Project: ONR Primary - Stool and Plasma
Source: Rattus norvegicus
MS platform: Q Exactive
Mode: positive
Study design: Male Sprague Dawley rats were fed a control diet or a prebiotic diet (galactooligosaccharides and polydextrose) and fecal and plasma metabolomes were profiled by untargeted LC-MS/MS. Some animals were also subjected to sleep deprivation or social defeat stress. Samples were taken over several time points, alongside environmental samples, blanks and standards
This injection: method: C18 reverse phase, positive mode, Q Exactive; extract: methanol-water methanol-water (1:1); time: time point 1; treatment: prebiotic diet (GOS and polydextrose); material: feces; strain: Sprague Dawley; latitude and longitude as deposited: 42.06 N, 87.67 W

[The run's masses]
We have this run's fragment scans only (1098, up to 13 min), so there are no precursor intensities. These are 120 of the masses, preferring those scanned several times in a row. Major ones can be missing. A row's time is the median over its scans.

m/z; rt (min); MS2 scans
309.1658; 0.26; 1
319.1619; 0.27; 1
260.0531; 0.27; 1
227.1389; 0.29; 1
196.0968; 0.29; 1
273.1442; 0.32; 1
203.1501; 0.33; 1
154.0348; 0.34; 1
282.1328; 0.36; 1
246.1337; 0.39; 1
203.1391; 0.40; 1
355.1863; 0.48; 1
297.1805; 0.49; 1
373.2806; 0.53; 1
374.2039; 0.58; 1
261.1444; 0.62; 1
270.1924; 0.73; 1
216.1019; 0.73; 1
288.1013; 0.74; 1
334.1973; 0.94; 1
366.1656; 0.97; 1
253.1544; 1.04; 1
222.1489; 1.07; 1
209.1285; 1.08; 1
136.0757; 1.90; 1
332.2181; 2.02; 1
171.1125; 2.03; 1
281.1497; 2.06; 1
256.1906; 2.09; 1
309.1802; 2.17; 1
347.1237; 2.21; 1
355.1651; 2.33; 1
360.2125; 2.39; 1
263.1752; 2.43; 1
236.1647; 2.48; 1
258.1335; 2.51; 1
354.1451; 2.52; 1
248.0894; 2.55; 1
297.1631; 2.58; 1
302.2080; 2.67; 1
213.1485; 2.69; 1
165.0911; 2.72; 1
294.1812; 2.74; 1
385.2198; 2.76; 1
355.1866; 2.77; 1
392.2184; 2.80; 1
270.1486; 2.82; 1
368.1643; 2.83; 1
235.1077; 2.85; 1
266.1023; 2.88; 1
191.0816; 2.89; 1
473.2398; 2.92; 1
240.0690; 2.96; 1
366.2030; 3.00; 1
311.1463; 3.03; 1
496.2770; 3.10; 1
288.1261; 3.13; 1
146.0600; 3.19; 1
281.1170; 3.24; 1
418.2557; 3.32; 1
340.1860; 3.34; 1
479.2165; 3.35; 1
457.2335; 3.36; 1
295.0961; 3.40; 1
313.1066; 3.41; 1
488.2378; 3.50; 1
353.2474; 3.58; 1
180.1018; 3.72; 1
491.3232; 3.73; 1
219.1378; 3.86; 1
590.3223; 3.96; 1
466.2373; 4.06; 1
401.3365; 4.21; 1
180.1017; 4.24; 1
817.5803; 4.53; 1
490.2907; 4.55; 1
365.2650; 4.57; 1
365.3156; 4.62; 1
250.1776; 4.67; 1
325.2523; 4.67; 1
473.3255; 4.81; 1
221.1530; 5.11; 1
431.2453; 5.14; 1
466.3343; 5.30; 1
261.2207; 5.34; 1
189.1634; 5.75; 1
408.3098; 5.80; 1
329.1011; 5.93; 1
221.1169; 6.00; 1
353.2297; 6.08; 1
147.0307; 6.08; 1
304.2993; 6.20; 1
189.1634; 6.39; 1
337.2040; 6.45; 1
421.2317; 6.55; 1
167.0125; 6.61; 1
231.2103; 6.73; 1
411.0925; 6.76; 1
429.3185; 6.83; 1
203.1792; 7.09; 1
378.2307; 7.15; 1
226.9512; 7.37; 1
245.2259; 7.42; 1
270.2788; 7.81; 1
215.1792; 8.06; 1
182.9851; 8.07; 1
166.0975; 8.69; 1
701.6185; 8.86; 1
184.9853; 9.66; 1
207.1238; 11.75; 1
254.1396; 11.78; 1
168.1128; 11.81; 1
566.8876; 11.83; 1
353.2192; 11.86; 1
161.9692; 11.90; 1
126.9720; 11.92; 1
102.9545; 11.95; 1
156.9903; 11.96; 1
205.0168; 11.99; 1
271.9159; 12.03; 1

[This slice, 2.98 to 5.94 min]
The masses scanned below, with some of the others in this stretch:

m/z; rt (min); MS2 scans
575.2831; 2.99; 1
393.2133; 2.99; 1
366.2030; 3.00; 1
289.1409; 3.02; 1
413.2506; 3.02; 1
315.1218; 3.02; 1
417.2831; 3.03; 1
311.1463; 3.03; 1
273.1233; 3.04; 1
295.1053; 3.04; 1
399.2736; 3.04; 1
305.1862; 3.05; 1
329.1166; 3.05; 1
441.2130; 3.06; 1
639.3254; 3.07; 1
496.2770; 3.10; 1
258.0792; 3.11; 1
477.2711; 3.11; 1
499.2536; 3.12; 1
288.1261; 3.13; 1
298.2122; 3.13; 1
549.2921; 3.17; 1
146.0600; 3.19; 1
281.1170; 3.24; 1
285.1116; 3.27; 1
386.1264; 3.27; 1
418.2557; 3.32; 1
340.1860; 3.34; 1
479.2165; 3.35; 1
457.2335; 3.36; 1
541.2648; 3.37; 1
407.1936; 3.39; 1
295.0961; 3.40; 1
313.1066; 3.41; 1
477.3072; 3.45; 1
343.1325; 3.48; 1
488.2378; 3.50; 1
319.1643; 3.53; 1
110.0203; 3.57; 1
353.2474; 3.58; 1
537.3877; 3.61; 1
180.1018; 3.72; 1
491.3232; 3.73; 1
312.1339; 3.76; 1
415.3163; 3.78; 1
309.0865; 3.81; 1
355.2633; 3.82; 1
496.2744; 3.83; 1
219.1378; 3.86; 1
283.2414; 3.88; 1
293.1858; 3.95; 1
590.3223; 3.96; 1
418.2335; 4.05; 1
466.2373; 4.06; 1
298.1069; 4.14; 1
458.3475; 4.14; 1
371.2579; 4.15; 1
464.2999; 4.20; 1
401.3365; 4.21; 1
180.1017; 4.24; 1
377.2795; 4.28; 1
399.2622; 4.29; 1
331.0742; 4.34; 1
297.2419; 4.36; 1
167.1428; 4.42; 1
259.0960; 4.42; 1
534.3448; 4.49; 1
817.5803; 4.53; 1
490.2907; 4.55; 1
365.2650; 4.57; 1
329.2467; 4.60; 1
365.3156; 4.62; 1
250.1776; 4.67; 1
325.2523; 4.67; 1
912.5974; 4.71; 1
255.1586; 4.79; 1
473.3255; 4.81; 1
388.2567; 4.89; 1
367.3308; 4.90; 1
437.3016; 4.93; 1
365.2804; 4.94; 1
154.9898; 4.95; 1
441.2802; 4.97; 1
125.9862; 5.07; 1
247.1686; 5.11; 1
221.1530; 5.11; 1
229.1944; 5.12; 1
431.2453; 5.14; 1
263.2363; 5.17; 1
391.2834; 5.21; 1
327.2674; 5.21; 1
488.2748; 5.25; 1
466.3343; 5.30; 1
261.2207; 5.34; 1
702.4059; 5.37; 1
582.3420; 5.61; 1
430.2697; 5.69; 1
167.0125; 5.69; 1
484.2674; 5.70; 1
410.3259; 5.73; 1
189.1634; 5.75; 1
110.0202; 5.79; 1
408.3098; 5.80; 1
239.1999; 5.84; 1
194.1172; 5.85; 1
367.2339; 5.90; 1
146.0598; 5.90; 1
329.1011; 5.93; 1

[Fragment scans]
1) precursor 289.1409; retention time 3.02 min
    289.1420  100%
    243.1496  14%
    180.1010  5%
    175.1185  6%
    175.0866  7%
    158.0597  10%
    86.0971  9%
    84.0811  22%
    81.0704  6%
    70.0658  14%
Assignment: Fragments with one fitting formula: 86.0971 C5H12N+, 84.0811 C5H10N+, 81.0704 C6H9+, 70.0658 C4H8N+. Often a marker: 86.0971 (leucine or isoleucine immonium), 84.0811 (lysine or pipecolate immonium), 70.0658 (proline immonium); isomers are possible. No formula scored well. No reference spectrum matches.

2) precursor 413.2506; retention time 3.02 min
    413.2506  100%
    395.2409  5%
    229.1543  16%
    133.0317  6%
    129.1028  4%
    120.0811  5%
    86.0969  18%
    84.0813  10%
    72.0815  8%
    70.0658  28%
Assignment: Losses from the precursor: H2O to 395.2409. Ranked ion formulas (unconfirmed): C18H33N6O5+ 0.62. If right, neutral C18H32N6O5, [M+H]+. If C18H33N6O5+: assigned product ions: 395.2409 C18H31N6O4+, 229.1543 C11H21N2O3+, 129.1028 C6H13N2O+, 120.0811 C8H10N+, 86.0969 C5H12N+, 84.0813 C5H10N+, 72.0815 C4H10N+, 70.0658 C4H8N+. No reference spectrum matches.

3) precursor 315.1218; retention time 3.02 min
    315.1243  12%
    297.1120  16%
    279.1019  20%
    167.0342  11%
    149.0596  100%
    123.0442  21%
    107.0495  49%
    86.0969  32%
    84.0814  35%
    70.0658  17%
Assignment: Losses from the precursor: H2O to 297.1120, 2 H2O to 279.1019. Fragments with one fitting formula: 123.0442 C7H7O2+, 107.0495 C7H7O+, 86.0969 C5H12N+, 84.0814 C5H10N+, 70.0658 C4H8N+. Often a marker: 86.0969 (leucine or isoleucine immonium), 84.0814 (lysine or pipecolate immonium), 70.0658 (proline immonium); isomers are possible. No formula scored well. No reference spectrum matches.

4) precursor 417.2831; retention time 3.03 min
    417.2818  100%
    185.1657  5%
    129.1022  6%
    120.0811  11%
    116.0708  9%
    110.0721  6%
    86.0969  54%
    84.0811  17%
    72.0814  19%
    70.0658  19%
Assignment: Fragments with one fitting formula: 129.1022 C6H13N2O+, 120.0811 C8H10N+, 116.0708 C5H10NO2+, 86.0969 C5H12N+, 84.0811 C5H10N+, 72.0814 C4H10N+, 70.0658 C4H8N+. Often a marker: 120.0811 (phenylalanine immonium), 86.0969 (leucine or isoleucine immonium), 84.0811 (lysine or pipecolate immonium); isomers are possible. No formula scored well. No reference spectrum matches.

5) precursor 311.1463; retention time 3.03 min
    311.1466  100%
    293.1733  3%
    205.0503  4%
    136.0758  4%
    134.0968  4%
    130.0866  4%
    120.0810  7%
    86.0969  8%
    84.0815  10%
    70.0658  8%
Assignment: Fragments with one fitting formula: 136.0758 C8H10NO+, 134.0968 C9H12N+, 130.0866 C6H12NO2+, 120.0810 C8H10N+, 86.0969 C5H12N+, 84.0815 C5H10N+, 70.0658 C4H8N+. Often a marker: 136.0758 (tyrosine immonium), 120.0810 (phenylalanine immonium), 86.0969 (leucine or isoleucine immonium); isomers are possible. No formula scored well. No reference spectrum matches.

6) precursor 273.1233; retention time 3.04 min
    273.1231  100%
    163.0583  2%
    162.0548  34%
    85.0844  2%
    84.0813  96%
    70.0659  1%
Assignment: Ion formula probably C15H17N2O3+. Confidence 0.64.
Annotated peaks:
273.1231 precursor
162.0548 C9H8NO2+
84.0813 C5H10N+

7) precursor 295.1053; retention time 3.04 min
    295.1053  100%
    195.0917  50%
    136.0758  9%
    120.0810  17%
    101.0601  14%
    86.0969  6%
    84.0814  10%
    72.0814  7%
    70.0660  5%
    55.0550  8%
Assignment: Ion formula probably C15H16N2NaO3+. This ion alone may not settle the call. Confidence 0.75.
Annotated peaks:
295.1053 precursor
195.0917 C13H11N2+
136.0758 C8H10NO+
120.0810 C8H10N+
101.0601 C5H9O2+
86.0969 C5H12N+
84.0814 C5H10N+
72.0814 C4H10N+
70.0660 C4H8N+
55.0550 C4H7+

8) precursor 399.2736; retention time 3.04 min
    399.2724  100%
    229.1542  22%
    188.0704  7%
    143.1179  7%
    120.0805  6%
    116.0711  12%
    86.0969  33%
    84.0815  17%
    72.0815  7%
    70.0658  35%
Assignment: Fragments with one fitting formula: 143.1179 C7H15N2O+, 120.0805 C8H10N+, 116.0711 C5H10NO2+, 86.0969 C5H12N+, 84.0815 C5H10N+, 72.0815 C4H10N+, 70.0658 C4H8N+. Often a marker: 120.0805 (phenylalanine immonium), 86.0969 (leucine or isoleucine immonium), 84.0815 (lysine or pipecolate immonium); isomers are possible. No formula scored well. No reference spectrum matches.

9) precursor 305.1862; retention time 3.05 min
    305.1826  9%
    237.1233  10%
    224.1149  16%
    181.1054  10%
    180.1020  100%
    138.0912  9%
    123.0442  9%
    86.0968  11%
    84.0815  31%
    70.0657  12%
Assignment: Ion formula probably C17H25N2O3+. This scan alone may not settle the call. Confidence 0.83.
Annotated peaks:
237.1233 C12H17N2O3+ (C5H8 lost)
224.1149 C11H16N2O3+•
180.1020 C10H14NO2+
138.0912 C8H12NO+
123.0442 C7H7O2+
86.0968 C5H12N+
84.0815 C5H10N+
70.0657 C4H8N+

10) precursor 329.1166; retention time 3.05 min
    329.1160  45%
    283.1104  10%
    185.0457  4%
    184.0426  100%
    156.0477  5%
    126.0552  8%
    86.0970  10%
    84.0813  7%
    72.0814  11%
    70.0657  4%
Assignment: Ion formula probably C14H21N2O5S+. Confidence 0.62.
Annotated peaks:
329.1160 precursor
283.1104 C13H19N2O3S+ (CH2O2 lost)
184.0426 C8H10NO2S+
156.0477 C7H10NOS+
126.0552 C6H8NO2+
86.0970 C5H12N+
84.0813 C5H10N+
72.0814 C4H10N+

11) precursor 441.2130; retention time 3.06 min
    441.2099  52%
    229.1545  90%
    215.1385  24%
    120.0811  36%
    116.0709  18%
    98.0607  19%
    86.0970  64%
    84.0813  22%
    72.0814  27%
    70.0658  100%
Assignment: Fragments with one fitting formula: 120.0811 C8H10N+, 116.0709 C5H10NO2+, 98.0607 C5H8NO+, 86.0970 C5H12N+, 84.0813 C5H10N+, 72.0814 C4H10N+, 70.0658 C4H8N+. Often a marker: 120.0811 (phenylalanine immonium), 86.0970 (leucine or isoleucine immonium), 84.0813 (lysine or pipecolate immonium); isomers are possible. Ranked ion formulas (unconfirmed): C23H29N4O5+ 0.39. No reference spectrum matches.

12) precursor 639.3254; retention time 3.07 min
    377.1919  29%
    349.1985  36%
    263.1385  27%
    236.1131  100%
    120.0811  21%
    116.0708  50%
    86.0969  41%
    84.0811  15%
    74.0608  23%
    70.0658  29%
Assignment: C30H47N4O11+; most likely C30H46N4O11 as [M+H]+. No structure assigned. Confidence 0.87. Class: Carboxylic acids and derivatives.
Annotated peaks:
377.1919 C16H29N2O8+
349.1985 C15H29N2O7+
263.1385 C14H19N2O3+
236.1131 C9H18NO6+
120.0811 C8H10N+
116.0708 C5H10NO2+
86.0969 C5H12N+
84.0811 C5H10N+
74.0608 C3H8NO+
70.0658 C4H8N+
Chance of each structure for C30H46N4O11 [M+H]+:
CCC(C)C(NC(=O)C(NCC(=O)C(O)C(O)C(O)CO)C(C)O)C(=O)NC(Cc1ccccc1)C(=O)N1CCCC1C(=O)O (in silico), p=12%
CC(C)CC(NC(=O)C(NCC(=O)C(O)C(O)C(O)CO)C(C)O)C(=O)NC(Cc1ccccc1)C(=O)N1CCCC1C(=O)O (in silico), p=8%
something else, p=80%

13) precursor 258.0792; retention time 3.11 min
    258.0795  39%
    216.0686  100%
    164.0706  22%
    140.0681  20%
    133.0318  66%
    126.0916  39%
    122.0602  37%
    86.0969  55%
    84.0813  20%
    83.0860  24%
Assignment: Formula C11H15NO4S ([M+H]+), rings plus double bonds: 5. No structure assigned.
Annotated peaks:
258.0795 precursor
216.0686 C9H14NO3S+ (C2H2O lost)
164.0706 C9H10NO2+ (C2H6O2S lost)
133.0318 C5H9O2S+
126.0916 C7H12NO+
122.0602 C7H8NO+
86.0969 C5H12N+
84.0813 C5H10N+
83.0860 C6H11+

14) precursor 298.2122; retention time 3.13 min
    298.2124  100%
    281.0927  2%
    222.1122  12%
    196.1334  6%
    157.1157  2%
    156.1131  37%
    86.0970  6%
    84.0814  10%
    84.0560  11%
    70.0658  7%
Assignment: Ranked ion formulas (unconfirmed): C15H28N3O3+ 0.66. If right, neutral C15H27N3O3, [M+H]+. If C15H28N3O3+: fragments: 196.1334 C11H18NO2+, 156.1131 C7H14N3O+, 86.0970 C5H12N+, 84.0814 C5H10N+, 84.0560 C3H6N3+, 70.0658 C4H8N+. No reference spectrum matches.

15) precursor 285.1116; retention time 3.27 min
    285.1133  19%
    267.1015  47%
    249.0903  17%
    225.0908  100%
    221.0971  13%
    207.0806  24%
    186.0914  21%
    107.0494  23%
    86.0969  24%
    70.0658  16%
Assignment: Precursor ion composition C17H17O4+; no structure assigned.
Annotated peaks:
285.1133 precursor
267.1015 C17H15O3+ (H2O lost)
249.0903 C17H13O2+ (2 H2O lost)
225.0908 C15H13O2+ (C2H4O2 lost)
221.0971 C16H13O+ (CH2O2 + H2O lost)
207.0806 C15H11O+ (C2H6O3 lost)
107.0494 C7H7O+

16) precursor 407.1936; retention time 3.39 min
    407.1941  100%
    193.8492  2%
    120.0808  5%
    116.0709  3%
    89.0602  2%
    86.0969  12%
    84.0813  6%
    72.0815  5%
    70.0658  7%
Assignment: C22H28N2NaO4+; most likely C22H28N2O4 as [M+Na]+. No structure assigned. This ion alone may not settle the call. Confidence 0.90.
Annotated peaks:
407.1941 precursor
120.0808 C8H10N+
116.0709 C5H10NO2+
86.0969 C5H12N+
84.0813 C5H10N+
72.0815 C4H10N+
70.0658 C4H8N+

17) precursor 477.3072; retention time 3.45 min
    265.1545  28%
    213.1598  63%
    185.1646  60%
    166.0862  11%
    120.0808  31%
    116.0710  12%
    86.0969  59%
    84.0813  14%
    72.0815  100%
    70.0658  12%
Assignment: C25H41N4O5+; most likely C25H40N4O5 as [M+H]+. No structure assigned. Confidence 0.98. Class: Polypeptides.
Annotated peaks:
265.1545 C14H21N2O3+
213.1598 C11H21N2O2+
185.1646 C10H21N2O+
166.0862 C9H12NO2+
120.0808 C8H10N+
116.0710 C5H10NO2+
86.0969 C5H12N+
84.0813 C5H10N+
72.0815 C4H10N+
70.0658 C4H8N+
Chance of each structure for C25H40N4O5 [M+H]+:
CCC(C)C(N)C(=O)NC(C(=O)NC(C(=O)NC(Cc1ccccc1)C(=O)O)C(C)C)C(C)C (in silico), p=19%
CC(C)CC(N)C(=O)NC(C(=O)NC(C(=O)NC(Cc1ccccc1)C(=O)O)C(C)C)C(C)C (in silico), p=3%
something else, p=78%

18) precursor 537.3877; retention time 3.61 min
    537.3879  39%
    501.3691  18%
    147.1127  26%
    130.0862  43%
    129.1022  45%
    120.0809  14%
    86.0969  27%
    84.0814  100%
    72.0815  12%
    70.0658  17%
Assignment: C30H53N2O6+; most likely C30H52N2O6 as [M+H]+. No structure assigned. Confidence 0.89.
Annotated peaks:
537.3879 precursor
501.3691 C30H49N2O4+ (2 H2O lost)
147.1127 C6H15N2O2+
130.0862 C6H12NO2+
129.1022 C6H13N2O+
120.0809 C8H10N+
86.0969 C5H12N+
84.0814 C5H10N+
72.0815 C4H10N+
70.0658 C4H8N+

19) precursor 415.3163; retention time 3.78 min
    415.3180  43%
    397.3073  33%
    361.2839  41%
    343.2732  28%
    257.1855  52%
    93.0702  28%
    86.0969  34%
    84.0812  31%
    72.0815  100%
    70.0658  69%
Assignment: C22H43N2O5+; most likely C22H42N2O5 as [M+H]+. No structure assigned. Confidence 0.85.
Annotated peaks:
415.3180 precursor
397.3073 C22H41N2O4+ (H2O lost)
361.2839 C22H37N2O2+ (3 H2O lost)
257.1855 C13H25N2O3+
93.0702 C7H9+
86.0969 C5H12N+
84.0812 C5H10N+
72.0815 C4H10N+
70.0658 C4H8N+

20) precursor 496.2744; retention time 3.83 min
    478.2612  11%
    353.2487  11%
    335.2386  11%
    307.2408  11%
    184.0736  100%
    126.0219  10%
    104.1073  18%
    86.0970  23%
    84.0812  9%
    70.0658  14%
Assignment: Fragments with one fitting formula: 104.1073 C5H14NO+, 86.0970 C5H12N+, 84.0812 C5H10N+, 70.0658 C4H8N+. Often a marker: 104.1073 (choline); isomers are possible. No formula scored well. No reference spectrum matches.

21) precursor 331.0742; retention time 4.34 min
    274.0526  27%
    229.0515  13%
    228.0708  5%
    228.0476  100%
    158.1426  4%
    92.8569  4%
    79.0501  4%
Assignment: Ion formula probably C16H15N2O4S+. Confidence 0.70. Class: Carboxylic acids and derivatives.
Annotated peaks:
274.0526 C14H12NO3S+ (C2H3NO lost)
228.0476 C13H10NOS+
Chance of each structure for C16H14N2O4S [M+H]+:
CC(C(=O)NCC(=O)O)c1ccc2oc(-c3cccs3)nc2c1 (in silico), p=12%
something else, p=88%

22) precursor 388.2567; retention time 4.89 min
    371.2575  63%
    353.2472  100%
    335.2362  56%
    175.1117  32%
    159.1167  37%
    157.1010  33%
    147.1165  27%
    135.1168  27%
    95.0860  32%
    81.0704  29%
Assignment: Fragments with one fitting formula: 159.1167 C12H15+, 157.1010 C12H13+, 147.1165 C11H15+, 135.1168 C10H15+, 95.0860 C7H11+, 81.0704 C6H9+. No formula scored well. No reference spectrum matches.

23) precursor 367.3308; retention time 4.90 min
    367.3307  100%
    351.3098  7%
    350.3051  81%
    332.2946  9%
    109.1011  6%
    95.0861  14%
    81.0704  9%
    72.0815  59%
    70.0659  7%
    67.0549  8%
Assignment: Tentatively the lipid FA 18:2;O amide of putrescine (C22H42N2O2, [M+H]+). Confidence 0.70.
Annotated peaks:
367.3307 precursor
350.3051 C22H40NO2+ (NH3 lost)
332.2946 C22H38NO+ (H2O + NH3 lost)
109.1011 C8H13+
95.0861 C7H11+
81.0704 C6H9+
72.0815 C4H10N+
70.0659 C4H8N+
67.0549 C5H7+

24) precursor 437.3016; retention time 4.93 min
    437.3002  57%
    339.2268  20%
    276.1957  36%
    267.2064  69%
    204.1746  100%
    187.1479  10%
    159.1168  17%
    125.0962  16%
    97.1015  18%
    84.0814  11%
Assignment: Ion formula probably C24H41N2O5+. Confidence 0.64.
Annotated peaks:
437.3002 precursor
339.2268 C18H31N2O4+ (C6H10O lost)
276.1957 C17H26NO2+
267.2064 C15H27N2O2+
204.1746 C14H22N+
187.1479 C14H19+
159.1168 C12H15+
125.0962 C8H13O+
97.1015 C7H13+
84.0814 C5H10N+

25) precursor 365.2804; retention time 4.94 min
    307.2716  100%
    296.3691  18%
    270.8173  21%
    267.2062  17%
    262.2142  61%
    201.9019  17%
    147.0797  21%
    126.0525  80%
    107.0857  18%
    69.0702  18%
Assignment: Fragments with one fitting formula: 107.0857 C8H11+, 69.0702 C5H9+. No formula scored well. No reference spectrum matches.

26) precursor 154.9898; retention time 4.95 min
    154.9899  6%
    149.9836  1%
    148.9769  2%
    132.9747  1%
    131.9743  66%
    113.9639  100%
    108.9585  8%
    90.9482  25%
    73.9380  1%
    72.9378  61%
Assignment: Likely inorganic or metal-containing ion. Confidence 0.80.

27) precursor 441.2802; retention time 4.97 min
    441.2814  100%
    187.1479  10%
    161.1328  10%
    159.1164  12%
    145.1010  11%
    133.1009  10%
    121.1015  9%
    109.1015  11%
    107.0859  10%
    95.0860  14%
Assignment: Ion formula probably C20H43NO7P+. The selected precursor is its M+1 isotope peak. Confidence 0.51.

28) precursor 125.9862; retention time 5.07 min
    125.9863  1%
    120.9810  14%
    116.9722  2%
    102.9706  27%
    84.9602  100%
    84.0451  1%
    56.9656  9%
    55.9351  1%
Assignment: Probably not a sample metabolite as such: calcium adduct ion, CaC3H4NO2+. Confidence 0.65.

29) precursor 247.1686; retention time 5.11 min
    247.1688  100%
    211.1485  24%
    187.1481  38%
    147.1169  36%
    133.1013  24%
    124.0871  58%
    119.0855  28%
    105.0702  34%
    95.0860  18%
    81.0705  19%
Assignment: Ion formula C16H23O2+; adduct and structure open. Confidence 1.00.
Annotated peaks:
247.1688 precursor
211.1485 C16H19+ (2 H2O lost)
187.1481 C14H19+ (C2H4O2 lost)
147.1169 C11H15+
133.1013 C10H13+
119.0855 C9H11+
105.0702 C8H9+
95.0860 C7H11+
81.0705 C6H9+

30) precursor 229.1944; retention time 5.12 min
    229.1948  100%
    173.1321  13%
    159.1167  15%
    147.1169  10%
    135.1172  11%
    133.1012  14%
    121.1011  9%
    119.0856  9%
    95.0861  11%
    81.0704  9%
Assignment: Losses from the precursor: C4H8 to 173.1321. Fragments with one fitting formula: 173.1321 C13H17+, 159.1167 C12H15+, 147.1169 C11H15+, 135.1172 C10H15+, 133.1012 C10H13+, 121.1011 C9H13+, 119.0856 C9H11+, 95.0861 C7H11+, 81.0704 C6H9+. No formula scored well. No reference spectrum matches.

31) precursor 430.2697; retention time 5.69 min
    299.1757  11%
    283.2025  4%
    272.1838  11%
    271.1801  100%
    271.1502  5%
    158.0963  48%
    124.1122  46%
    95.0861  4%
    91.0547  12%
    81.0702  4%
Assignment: Ranked ion formulas (unconfirmed): C24H36N3O4+ 0.75. If right, neutral C24H35N3O4, [M+H]+. If C24H36N3O4+: assigned ions: 299.1757 C18H23N2O2+, 283.2025 C15H27N2O3+, 271.1801 C17H23N2O+, 158.0963 C11H12N+, 124.1122 C8H14N+, 95.0861 C7H11+, 91.0547 C7H7+, 81.0702 C6H9+. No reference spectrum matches.

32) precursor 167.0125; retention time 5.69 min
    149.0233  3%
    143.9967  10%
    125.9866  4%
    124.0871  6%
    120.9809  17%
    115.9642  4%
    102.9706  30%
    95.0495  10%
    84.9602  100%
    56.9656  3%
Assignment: Likely inorganic or metal-containing ion. Confidence 0.80.

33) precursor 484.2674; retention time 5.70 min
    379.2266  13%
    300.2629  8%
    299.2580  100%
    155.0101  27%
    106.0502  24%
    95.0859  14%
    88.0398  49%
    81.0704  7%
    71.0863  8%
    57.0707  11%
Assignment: Tentatively the lipid LPS 15:0 (C21H42NO9P, [M+H]+). Confidence 0.64.
Annotated peaks:
299.2580 C18H35O3+
155.0101 C3H8O5P+
106.0502 C3H8NO3+
95.0859 C7H11+
88.0398 C3H6NO2+
81.0704 C6H9+
71.0863 C5H11+
57.0707 C4H9+

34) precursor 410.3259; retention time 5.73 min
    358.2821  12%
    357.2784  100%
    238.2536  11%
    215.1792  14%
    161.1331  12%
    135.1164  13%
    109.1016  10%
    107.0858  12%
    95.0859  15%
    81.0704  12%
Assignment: Ion formula C24H44NO4+; adduct and structure open. Confidence 1.00. Class: Steroids and steroid derivatives.
Annotated peaks:
357.2784 C24H37O2+ (2 H2O + NH3 lost)
238.2536 C16H32N+
215.1792 C16H23+
161.1331 C12H17+
135.1164 C10H15+
109.1016 C8H13+
107.0858 C8H11+
95.0859 C7H11+
81.0704 C6H9+

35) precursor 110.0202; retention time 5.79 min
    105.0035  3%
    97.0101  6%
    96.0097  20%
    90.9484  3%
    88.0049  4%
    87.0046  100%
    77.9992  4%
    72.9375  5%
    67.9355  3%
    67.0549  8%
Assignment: Likely inorganic or metal-containing ion. This scan alone may not settle the call. Confidence 0.90.

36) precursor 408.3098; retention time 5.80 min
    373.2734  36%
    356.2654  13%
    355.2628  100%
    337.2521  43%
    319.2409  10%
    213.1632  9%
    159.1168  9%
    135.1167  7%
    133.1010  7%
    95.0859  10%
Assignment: Tentatively 7alpha-hydroxy-3-oxo-5beta-cholan-24-oate, CC(CCC(=O)O)C1CCC2C3C(O)CC4CC(=O)CCC4(C)C3CCC12C or a related isomer (C24H38O4, [M+NH4]+). Confidence 0.68. Class: Steroids and steroid derivatives.
Annotated peaks:
373.2734 C24H37O3+ (H2O + NH3 lost)
355.2628 C24H35O2+ (2 H2O + NH3 lost)
337.2521 C24H33O+
213.1632 C16H21+
159.1168 C12H15+
135.1167 C10H15+
133.1010 C10H13+
95.0859 C7H11+

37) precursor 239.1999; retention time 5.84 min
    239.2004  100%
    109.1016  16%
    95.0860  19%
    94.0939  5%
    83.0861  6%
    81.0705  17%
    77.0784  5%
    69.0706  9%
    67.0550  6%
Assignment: Ion formula C15H27O2+; adduct and structure open. Confidence 0.96.
Annotated peaks:
239.2004 precursor
109.1016 C8H13+
95.0860 C7H11+
83.0861 C6H11+
81.0705 C6H9+
69.0706 C5H9+
67.0550 C5H7+
Chance of each structure for C15H26O2 [M+H]+:
4E,7Z-Tridecadienyl acetate, CCCCCC=CCC=CCCCOC(C)=O, p=12%
something else, p=88%

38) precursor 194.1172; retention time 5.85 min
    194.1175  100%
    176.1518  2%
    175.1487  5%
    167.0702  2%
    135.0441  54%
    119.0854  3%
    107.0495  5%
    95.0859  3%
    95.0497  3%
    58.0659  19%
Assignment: [M]+ of C11H16NO2; best candidate, uncertain: (4-carboxyphenyl)methyl-trimethylazanium, C[N+](C)(C)Cc1ccc(C(=O)O)cc1. Confidence 0.56.
Annotated peaks:
194.1175 precursor
135.0441 C8H7O2+ (C3H9N lost)
119.0854 C9H11+ (C2H5NO2 lost)
107.0495 C7H7O+ (C4H9NO lost)
95.0859 C7H11+ (C4H5NO2 lost)
95.0497 C6H7O+ (C5H9NO lost)
58.0659 C3H8N+
Chance of each structure for C11H16NO2 [M]+:
(4-carboxyphenyl)methyl-trimethylazanium, C[N+](C)(C)Cc1ccc(C(=O)O)cc1, p=56%
(3-carboxyphenyl)methyl-trimethylazanium, C[N+](C)(C)Cc1cccc(C(=O)O)c1, p=6%
something else, p=38%

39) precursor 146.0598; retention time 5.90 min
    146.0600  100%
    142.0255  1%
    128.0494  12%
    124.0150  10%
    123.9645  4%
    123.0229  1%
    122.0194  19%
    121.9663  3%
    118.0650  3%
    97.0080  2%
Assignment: Ion formula C9H8NO+; adduct and structure open.

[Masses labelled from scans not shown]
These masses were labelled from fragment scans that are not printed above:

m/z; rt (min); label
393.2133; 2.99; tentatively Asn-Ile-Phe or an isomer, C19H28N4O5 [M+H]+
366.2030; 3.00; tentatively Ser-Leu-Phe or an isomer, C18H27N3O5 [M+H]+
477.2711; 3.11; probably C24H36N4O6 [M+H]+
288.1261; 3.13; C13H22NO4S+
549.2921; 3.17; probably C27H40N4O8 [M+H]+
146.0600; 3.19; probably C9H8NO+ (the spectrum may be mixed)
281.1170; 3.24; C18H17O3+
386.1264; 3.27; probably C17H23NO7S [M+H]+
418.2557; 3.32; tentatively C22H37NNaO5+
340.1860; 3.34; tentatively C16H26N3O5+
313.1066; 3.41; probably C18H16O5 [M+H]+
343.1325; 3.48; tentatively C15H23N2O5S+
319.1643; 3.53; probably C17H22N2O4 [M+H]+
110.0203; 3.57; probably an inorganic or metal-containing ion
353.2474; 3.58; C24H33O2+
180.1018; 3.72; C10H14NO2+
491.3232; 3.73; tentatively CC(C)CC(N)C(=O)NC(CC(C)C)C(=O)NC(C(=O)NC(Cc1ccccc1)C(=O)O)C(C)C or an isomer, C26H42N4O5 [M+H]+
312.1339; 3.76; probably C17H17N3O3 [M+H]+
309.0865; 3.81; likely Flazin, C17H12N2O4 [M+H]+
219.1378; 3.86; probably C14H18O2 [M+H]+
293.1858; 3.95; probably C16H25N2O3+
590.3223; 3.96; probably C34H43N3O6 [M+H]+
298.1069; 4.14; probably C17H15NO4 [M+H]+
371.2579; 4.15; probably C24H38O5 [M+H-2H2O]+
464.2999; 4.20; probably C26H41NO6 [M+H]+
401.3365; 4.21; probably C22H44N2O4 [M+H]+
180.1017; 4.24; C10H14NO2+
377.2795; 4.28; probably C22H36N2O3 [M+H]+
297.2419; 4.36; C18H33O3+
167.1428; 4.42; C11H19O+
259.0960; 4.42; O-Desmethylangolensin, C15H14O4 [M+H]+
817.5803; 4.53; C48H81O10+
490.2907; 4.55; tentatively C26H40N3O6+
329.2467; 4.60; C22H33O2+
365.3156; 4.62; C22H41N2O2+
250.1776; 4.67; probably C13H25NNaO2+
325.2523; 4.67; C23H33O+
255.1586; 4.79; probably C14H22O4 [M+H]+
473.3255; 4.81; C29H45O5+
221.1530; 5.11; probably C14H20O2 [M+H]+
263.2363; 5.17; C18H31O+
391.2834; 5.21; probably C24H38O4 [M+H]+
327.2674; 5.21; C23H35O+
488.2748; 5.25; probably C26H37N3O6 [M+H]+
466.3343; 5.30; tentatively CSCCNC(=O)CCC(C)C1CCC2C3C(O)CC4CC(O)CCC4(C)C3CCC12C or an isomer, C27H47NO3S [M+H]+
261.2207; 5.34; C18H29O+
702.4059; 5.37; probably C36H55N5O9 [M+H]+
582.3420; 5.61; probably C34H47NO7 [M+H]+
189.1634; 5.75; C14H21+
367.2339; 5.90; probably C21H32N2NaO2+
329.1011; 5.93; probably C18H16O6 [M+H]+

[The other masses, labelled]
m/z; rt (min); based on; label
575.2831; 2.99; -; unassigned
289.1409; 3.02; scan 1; unassigned
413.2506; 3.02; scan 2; unassigned
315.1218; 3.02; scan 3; unassigned
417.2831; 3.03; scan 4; unassigned
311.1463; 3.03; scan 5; unassigned
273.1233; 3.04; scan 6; tentatively C15H17N2O3+
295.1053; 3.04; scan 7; tentatively C15H16N2NaO3+
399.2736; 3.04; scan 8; unassigned
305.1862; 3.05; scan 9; tentatively C17H25N2O3+
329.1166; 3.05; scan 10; tentatively C14H21N2O5S+
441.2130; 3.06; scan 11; unassigned
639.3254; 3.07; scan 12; probably C30H46N4O11 [M+H]+
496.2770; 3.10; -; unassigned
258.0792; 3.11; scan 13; probably C11H15NO4S [M+H]+
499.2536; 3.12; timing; probably [M+Na]+ of the molecule that gives 477.2711 (C24H36N4O6)
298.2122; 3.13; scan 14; unassigned
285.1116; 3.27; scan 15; C17H17O4+
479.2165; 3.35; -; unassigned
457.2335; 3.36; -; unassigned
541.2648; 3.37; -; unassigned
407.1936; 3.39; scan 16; probably C22H28N2O4 [M+Na]+
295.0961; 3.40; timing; probably [M+H-H2O]+ of the molecule that gives 313.1066 (C18H16O5)
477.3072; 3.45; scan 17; probably C25H40N4O5 [M+H]+
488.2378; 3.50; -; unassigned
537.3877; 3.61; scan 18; probably C30H52N2O6 [M+H]+
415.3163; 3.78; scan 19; probably C22H42N2O5 [M+H]+
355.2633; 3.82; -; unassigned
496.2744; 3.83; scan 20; unassigned
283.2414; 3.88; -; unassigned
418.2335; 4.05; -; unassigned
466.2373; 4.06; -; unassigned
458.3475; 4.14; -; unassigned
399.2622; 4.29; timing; probably [M+Na]+ of the molecule that gives 377.2795 (C22H36N2O3)
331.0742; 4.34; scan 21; tentatively C16H15N2O4S+
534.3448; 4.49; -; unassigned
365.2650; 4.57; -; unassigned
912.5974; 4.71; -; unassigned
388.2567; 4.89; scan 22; unassigned
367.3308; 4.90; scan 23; tentatively FA 18:2;O amide of putrescine, C22H42N2O2 [M+H]+
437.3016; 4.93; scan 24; tentatively C24H41N2O5+
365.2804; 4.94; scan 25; unassigned
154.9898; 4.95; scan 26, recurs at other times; probably an inorganic or metal-containing ion (perhaps background, or a peak's tail)
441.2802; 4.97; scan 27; perhaps an isotope peak of C20H43NO7P+
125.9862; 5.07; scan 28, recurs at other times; probably a calcium adduct ion (perhaps background, or a peak's tail)
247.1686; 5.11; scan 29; C16H23O2+
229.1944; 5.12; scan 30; unassigned
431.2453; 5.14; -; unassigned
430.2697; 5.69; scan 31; unassigned
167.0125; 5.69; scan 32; probably an inorganic or metal-containing ion
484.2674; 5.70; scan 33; tentatively LPS 15:0, C21H42NO9P [M+H]+
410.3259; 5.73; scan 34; C24H44NO4+
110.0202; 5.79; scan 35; probably an inorganic or metal-containing ion
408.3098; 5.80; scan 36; tentatively 7alpha-hydroxy-3-oxo-5beta-cholan-24-oate or an isomer, C24H38O4 [M+NH4]+
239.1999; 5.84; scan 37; C15H27O2+
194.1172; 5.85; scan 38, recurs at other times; tentatively (4-carboxyphenyl)methyl-trimethylazanium, C11H16NO2 [M]+, usually a lab contaminant (perhaps background, or a peak's tail)
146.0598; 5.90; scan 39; probably C9H8NO+

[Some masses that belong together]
- At 3.11 min, 2 masses probably come from one molecule, C24H36N4O6: 477.2711 [M+H]+ and 499.2536 [M+Na]+.
- At 3.41 min, 2 masses probably come from one molecule, C18H16O5: 313.1066 [M+H]+ and 295.0961 [M+H-H2O]+.
- At 4.28 min, 2 masses probably come from one molecule, C22H36N2O3: 377.2795 [M+H]+ and 399.2622 [M+Na]+.